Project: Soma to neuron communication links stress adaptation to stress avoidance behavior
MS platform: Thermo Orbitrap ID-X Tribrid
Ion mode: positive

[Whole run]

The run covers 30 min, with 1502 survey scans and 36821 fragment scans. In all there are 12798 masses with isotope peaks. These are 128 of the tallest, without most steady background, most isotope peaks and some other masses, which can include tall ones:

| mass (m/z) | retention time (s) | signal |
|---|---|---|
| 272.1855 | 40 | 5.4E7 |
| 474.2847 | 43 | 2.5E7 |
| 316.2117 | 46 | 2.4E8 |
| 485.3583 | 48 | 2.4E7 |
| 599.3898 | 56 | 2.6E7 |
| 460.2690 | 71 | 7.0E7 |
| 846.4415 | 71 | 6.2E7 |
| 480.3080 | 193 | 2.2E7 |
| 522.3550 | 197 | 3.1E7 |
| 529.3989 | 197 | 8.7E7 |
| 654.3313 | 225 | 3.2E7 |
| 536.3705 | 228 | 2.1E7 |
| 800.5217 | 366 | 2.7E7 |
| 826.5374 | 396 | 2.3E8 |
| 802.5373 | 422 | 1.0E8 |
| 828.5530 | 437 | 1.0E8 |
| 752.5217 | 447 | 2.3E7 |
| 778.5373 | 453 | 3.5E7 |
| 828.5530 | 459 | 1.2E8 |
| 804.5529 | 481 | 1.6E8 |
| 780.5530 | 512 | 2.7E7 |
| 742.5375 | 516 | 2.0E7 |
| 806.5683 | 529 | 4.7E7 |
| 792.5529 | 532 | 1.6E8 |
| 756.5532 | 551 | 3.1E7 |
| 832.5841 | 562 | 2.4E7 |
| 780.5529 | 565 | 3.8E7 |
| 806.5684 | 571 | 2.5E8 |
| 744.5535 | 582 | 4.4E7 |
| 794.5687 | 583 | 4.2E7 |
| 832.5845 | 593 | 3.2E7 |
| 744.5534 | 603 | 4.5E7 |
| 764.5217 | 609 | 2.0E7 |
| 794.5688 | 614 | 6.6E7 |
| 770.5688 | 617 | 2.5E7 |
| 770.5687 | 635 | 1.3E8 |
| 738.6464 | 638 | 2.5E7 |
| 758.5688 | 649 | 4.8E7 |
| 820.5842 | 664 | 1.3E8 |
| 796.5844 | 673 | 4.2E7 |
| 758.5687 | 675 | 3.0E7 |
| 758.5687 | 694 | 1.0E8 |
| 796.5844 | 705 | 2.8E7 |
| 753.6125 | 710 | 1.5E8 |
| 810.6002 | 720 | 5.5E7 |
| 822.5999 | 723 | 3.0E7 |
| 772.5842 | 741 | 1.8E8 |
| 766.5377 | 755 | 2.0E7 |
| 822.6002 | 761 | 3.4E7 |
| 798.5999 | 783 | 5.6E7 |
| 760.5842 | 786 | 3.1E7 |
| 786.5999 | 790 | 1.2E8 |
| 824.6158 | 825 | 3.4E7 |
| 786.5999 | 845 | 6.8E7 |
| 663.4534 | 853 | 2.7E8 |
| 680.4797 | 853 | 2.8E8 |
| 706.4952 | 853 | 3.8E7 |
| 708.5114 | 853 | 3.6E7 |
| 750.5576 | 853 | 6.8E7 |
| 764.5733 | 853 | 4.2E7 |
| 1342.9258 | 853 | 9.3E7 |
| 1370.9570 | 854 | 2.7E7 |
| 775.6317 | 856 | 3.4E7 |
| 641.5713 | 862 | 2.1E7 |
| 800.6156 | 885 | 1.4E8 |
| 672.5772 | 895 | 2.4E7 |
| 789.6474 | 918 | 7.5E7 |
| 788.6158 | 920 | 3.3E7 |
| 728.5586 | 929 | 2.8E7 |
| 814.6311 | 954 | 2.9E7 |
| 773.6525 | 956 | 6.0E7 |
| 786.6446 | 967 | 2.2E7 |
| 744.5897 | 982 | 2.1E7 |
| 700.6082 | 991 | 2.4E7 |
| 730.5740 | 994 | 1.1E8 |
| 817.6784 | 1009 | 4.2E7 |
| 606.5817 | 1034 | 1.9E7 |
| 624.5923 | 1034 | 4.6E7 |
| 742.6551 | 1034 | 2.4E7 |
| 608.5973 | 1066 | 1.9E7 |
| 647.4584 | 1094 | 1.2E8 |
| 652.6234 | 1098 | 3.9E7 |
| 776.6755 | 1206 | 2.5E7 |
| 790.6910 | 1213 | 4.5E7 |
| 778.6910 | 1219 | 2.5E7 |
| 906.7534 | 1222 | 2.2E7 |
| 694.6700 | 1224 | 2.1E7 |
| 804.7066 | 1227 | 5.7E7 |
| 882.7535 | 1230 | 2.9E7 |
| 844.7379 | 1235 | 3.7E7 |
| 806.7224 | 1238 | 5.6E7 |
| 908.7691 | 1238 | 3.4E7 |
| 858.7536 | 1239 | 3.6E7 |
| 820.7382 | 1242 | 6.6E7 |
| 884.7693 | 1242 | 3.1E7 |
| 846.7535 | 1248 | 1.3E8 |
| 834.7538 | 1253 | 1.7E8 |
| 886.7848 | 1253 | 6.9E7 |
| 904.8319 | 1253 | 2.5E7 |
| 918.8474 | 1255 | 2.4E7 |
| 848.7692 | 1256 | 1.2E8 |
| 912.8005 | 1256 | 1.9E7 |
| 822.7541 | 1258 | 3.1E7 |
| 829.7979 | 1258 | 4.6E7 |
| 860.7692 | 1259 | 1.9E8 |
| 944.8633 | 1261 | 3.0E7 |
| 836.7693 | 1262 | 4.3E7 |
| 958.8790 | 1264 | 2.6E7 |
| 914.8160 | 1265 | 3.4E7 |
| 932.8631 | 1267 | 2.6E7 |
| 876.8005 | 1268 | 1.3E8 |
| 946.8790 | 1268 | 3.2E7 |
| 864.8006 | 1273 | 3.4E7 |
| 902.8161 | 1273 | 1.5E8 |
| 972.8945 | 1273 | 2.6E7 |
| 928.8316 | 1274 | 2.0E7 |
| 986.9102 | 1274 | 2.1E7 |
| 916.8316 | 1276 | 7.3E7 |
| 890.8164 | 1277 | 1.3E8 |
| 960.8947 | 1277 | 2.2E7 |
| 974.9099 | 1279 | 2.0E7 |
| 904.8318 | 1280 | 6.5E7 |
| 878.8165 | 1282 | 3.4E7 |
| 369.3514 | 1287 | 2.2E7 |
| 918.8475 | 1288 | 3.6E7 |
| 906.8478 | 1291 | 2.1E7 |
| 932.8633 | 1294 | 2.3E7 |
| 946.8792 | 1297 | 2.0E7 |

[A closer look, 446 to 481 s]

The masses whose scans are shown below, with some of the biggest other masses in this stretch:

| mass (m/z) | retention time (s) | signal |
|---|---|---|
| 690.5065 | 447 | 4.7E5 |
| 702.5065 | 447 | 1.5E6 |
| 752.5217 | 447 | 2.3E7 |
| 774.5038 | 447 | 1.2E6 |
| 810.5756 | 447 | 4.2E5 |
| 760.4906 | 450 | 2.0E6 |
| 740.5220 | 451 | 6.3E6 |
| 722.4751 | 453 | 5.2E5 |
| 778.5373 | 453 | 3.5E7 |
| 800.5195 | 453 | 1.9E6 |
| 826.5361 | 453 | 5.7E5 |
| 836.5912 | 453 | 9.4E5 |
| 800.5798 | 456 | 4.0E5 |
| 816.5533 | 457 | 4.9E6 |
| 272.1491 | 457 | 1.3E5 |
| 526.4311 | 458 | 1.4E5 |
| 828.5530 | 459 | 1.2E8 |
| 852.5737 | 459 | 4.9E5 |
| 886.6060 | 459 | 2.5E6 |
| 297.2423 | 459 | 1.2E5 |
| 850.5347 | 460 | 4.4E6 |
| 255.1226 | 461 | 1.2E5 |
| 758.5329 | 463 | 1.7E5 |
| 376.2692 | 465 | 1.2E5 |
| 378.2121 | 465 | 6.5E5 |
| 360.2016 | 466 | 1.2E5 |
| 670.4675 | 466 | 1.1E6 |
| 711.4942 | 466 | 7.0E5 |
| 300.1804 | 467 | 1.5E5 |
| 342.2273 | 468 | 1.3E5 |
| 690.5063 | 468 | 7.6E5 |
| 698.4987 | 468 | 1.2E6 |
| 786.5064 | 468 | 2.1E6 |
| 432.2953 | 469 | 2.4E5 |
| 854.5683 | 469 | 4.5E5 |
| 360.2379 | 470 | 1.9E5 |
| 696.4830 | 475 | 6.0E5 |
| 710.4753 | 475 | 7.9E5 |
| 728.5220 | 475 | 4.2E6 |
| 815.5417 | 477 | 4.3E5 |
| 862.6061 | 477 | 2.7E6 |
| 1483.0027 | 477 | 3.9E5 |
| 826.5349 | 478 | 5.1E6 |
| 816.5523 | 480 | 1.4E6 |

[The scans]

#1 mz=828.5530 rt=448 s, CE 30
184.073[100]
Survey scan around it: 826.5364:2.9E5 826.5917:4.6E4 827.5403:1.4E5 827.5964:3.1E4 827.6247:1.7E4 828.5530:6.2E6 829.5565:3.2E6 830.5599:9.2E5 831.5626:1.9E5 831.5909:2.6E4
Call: C48H79NO8P+; most likely C48H78NO8P as [M+H]+. No structure assigned. Likely class: Glycerophospholipids.
Annotated peaks:
184.073 C5H15NO4P+

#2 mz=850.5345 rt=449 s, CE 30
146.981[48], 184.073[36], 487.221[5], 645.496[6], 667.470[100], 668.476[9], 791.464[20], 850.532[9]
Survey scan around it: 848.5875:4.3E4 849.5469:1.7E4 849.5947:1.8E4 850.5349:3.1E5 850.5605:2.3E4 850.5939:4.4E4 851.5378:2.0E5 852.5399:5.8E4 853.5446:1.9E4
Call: Comes out with scan 1, and the two masses fit one molecule, C48H78NO8P, as [M+H]+ there and [M+Na]+ here. So this ion is probably C48H78NNaO8P+.
Annotated peaks:
850.532 C48H78NNaO8P+ precursor
645.496 C38H71NaO4P+
487.221 C25H37NaO6P+
146.981 C2H5NaO4P+

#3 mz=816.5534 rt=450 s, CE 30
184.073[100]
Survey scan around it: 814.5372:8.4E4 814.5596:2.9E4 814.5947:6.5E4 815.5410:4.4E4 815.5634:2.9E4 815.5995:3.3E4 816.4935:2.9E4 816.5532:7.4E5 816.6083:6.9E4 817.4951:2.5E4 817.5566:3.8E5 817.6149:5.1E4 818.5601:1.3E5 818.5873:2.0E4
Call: Ion formula probably C47H79NO8P+.
Annotated peaks:
184.073 C5H15NO4P+

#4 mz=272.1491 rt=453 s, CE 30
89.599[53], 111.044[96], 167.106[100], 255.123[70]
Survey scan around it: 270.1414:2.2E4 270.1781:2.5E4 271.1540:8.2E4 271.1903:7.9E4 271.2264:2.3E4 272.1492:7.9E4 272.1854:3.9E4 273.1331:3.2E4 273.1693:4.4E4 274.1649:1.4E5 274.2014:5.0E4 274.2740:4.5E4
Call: C13H22NO5+; most likely C13H18O5 as [M+NH4]+. No structure assigned.
Annotated peaks:
255.123 C13H19O5+ (NH3 lost)
167.106 C10H15O2+
111.044 C6H7O2+

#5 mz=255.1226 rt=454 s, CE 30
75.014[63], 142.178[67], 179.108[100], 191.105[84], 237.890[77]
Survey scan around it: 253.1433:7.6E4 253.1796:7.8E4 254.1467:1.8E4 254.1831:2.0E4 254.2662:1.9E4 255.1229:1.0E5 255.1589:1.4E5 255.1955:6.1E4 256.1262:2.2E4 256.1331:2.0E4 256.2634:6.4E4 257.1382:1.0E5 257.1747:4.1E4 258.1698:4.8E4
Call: Composition C13H19O5+; not identified further. Another ion of the same compound would help confirm this. Some main peaks are unassigned, so the spectrum may be mixed. The spectrum may be mixed.

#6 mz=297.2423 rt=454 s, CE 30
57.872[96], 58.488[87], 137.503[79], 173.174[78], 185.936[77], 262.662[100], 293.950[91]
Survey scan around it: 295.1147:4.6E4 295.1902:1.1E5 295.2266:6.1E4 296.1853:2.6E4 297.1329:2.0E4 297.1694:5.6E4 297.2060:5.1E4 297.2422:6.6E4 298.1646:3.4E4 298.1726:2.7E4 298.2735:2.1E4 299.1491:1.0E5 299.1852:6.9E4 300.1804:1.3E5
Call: Ion formula probably C18H33O3+. A better scan would help confirm this. Some main peaks are unassigned, so the spectrum may be mixed. The spectrum may be mixed.

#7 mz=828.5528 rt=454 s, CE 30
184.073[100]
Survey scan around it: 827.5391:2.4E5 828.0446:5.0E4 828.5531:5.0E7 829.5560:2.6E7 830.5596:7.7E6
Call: C48H79NO8P+; most likely C48H78NO8P as [M+H]+. No structure assigned. Likely class: Glycerophospholipids.
Annotated peaks:
184.073 C5H15NO4P+

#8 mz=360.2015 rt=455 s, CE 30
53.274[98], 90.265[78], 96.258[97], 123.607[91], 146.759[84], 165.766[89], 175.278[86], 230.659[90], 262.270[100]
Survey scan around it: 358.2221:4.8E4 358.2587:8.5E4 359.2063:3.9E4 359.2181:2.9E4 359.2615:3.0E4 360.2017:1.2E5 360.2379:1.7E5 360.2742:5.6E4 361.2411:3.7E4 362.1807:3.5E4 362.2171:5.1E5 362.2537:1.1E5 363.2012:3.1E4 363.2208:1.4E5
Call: Ion formula probably C17H30NO7+. Another ion of the same compound would help confirm this. Some main peaks are unassigned, so the spectrum may be mixed. The spectrum may be mixed.

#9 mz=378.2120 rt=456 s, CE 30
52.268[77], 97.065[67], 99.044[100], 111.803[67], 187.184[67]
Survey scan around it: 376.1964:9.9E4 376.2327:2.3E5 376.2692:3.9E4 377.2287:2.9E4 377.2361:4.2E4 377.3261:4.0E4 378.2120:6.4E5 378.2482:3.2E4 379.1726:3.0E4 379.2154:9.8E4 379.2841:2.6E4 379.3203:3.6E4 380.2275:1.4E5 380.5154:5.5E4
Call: Ion formula probably C17H32NO8+. A better scan would help confirm this. Some main peaks are unassigned, so the spectrum may be mixed.

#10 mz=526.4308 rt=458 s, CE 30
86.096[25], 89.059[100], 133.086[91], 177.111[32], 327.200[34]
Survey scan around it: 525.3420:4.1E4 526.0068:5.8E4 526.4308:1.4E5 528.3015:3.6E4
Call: Composition C27H60NO8+; not identified further. Likely class: Organooxygen compounds.
Annotated peaks:
327.200 C14H31O8+

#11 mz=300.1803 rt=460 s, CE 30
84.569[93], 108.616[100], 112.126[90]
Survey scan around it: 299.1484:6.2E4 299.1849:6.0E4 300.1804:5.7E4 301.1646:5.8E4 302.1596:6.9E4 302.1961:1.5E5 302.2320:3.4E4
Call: Ion formula probably C15H26NO5+. A better scan would help confirm this. Some main peaks are unassigned, so the spectrum may be mixed.

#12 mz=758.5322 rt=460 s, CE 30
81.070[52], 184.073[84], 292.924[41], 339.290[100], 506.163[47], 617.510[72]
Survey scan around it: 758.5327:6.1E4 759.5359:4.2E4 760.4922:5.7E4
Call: Ion formula probably C41H77NO9P+. Likely class: Glycerophospholipids.
Annotated peaks:
339.290 C24H37N+•
184.073 C5H15NO4P+
81.070 C6H9+

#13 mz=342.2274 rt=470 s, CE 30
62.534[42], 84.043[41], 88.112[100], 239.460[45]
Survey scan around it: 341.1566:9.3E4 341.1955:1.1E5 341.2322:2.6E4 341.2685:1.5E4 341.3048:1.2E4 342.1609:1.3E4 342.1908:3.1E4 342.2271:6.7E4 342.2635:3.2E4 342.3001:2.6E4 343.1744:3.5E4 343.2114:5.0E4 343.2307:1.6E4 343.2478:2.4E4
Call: Ion formula probably C18H32NO5+. Another ion of the same compound would help confirm this. The spectrum may be mixed.

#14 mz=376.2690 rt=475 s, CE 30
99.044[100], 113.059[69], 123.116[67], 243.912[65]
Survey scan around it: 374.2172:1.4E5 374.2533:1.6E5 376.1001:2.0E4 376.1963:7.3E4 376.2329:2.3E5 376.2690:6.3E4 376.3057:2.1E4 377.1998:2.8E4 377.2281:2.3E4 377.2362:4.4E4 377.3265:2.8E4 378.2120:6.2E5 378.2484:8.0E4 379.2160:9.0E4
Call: Ion formula probably C19H38NO6+. The spectrum may be mixed.
Annotated peaks:
123.116 C9H15+
113.059 C6H9O2+
99.044 C5H7O2+

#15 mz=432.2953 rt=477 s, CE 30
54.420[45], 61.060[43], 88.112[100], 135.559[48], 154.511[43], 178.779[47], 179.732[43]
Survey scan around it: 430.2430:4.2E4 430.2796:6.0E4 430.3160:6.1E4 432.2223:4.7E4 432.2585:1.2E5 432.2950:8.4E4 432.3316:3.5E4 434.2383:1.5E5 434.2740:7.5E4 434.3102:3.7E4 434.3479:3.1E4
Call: Ion formula probably C22H42NO7+. A better scan would help confirm this. Some main peaks are unassigned, so the spectrum may be mixed. The spectrum may be mixed.

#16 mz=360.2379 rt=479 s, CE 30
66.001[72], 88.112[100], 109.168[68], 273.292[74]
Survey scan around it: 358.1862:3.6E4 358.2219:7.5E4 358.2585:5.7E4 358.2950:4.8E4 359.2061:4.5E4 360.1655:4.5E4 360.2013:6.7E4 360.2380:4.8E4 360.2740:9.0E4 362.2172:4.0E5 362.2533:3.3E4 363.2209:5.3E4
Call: Ion formula probably C18H34NO6+. A better scan would help confirm this. Some main peaks are unassigned, so the spectrum may be mixed. The spectrum may be mixed.

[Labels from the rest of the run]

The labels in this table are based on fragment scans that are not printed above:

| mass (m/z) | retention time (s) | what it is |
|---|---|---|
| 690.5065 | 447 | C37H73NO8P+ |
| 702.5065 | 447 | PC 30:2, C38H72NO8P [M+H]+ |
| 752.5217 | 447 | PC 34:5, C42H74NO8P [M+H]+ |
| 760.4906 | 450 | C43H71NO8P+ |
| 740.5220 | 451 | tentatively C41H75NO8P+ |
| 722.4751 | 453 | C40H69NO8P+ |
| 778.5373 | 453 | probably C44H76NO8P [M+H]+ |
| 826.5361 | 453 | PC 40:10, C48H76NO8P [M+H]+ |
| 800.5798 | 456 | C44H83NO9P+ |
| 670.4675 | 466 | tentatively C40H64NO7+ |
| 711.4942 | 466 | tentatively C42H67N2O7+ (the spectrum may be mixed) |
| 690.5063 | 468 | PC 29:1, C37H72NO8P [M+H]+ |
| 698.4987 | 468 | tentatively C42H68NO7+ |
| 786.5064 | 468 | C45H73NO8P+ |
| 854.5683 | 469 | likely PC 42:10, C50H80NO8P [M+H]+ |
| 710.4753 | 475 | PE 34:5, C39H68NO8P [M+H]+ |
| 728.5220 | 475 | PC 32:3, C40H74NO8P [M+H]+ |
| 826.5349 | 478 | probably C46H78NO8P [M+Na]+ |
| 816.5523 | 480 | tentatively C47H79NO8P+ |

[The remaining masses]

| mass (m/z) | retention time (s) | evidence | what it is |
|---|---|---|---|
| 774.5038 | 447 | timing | probably [M+Na]+ of the molecule that gives 752.5217 (PC 34:5) |
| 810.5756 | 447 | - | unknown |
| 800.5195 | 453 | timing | probably [M+Na]+ of the molecule that gives 778.5373 (C44H76NO8P) |
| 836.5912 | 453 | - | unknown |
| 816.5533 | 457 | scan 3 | tentatively C47H79NO8P+ |
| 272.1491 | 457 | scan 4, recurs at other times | probably C13H18O5 [M+NH4]+ (perhaps background, or a peak's tail) |
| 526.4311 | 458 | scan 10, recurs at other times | C27H60NO8+ (perhaps background, or a peak's tail) |
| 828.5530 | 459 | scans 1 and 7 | probably C48H78NO8P [M+H]+ |
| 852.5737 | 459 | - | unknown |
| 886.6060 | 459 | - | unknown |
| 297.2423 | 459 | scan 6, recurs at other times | tentatively C18H33O3+ (the spectrum may be mixed) (perhaps background, or a peak's tail) |
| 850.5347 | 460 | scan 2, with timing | probably [M+Na]+ of the molecule that gives 828.5530 (C48H78NO8P) |
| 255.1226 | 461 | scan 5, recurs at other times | probably C13H19O5+ (the spectrum may be mixed) (perhaps background, or a peak's tail) |
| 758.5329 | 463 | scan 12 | tentatively C41H77NO9P+ |
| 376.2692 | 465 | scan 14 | tentatively C19H38NO6+ (the spectrum may be mixed) |
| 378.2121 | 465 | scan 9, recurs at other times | tentatively C17H32NO8+ (the spectrum may be mixed) (perhaps background, or a peak's tail) |
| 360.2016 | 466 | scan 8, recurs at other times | tentatively C17H30NO7+ (the spectrum may be mixed) (perhaps background, or a peak's tail) |
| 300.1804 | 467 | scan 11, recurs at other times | tentatively C15H26NO5+ (the spectrum may be mixed) (perhaps background, or a peak's tail) |
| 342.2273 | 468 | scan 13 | tentatively C18H32NO5+ (the spectrum may be mixed) |
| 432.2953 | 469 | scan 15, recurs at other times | tentatively C22H42NO7+ (the spectrum may be mixed) (perhaps background, or a peak's tail) |
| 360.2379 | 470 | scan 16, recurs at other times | tentatively C18H34NO6+ (the spectrum may be mixed) (perhaps background, or a peak's tail) |
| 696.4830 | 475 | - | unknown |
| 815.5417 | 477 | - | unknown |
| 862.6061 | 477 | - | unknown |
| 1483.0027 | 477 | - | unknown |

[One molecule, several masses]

- At 447 s, 2 masses probably come from one molecule, PC 34:5 (C42H74NO8P): 752.5217 [M+H]+ and 774.5038 [M+Na]+.
- At 453 s, 2 masses probably come from one molecule, C44H76NO8P: 778.5373 [M+H]+ and 800.5195 [M+Na]+.
- At 459 s, 2 masses probably come from one molecule, C48H78NO8P: 828.5530 [M+H]+ and 850.5347 [M+Na]+.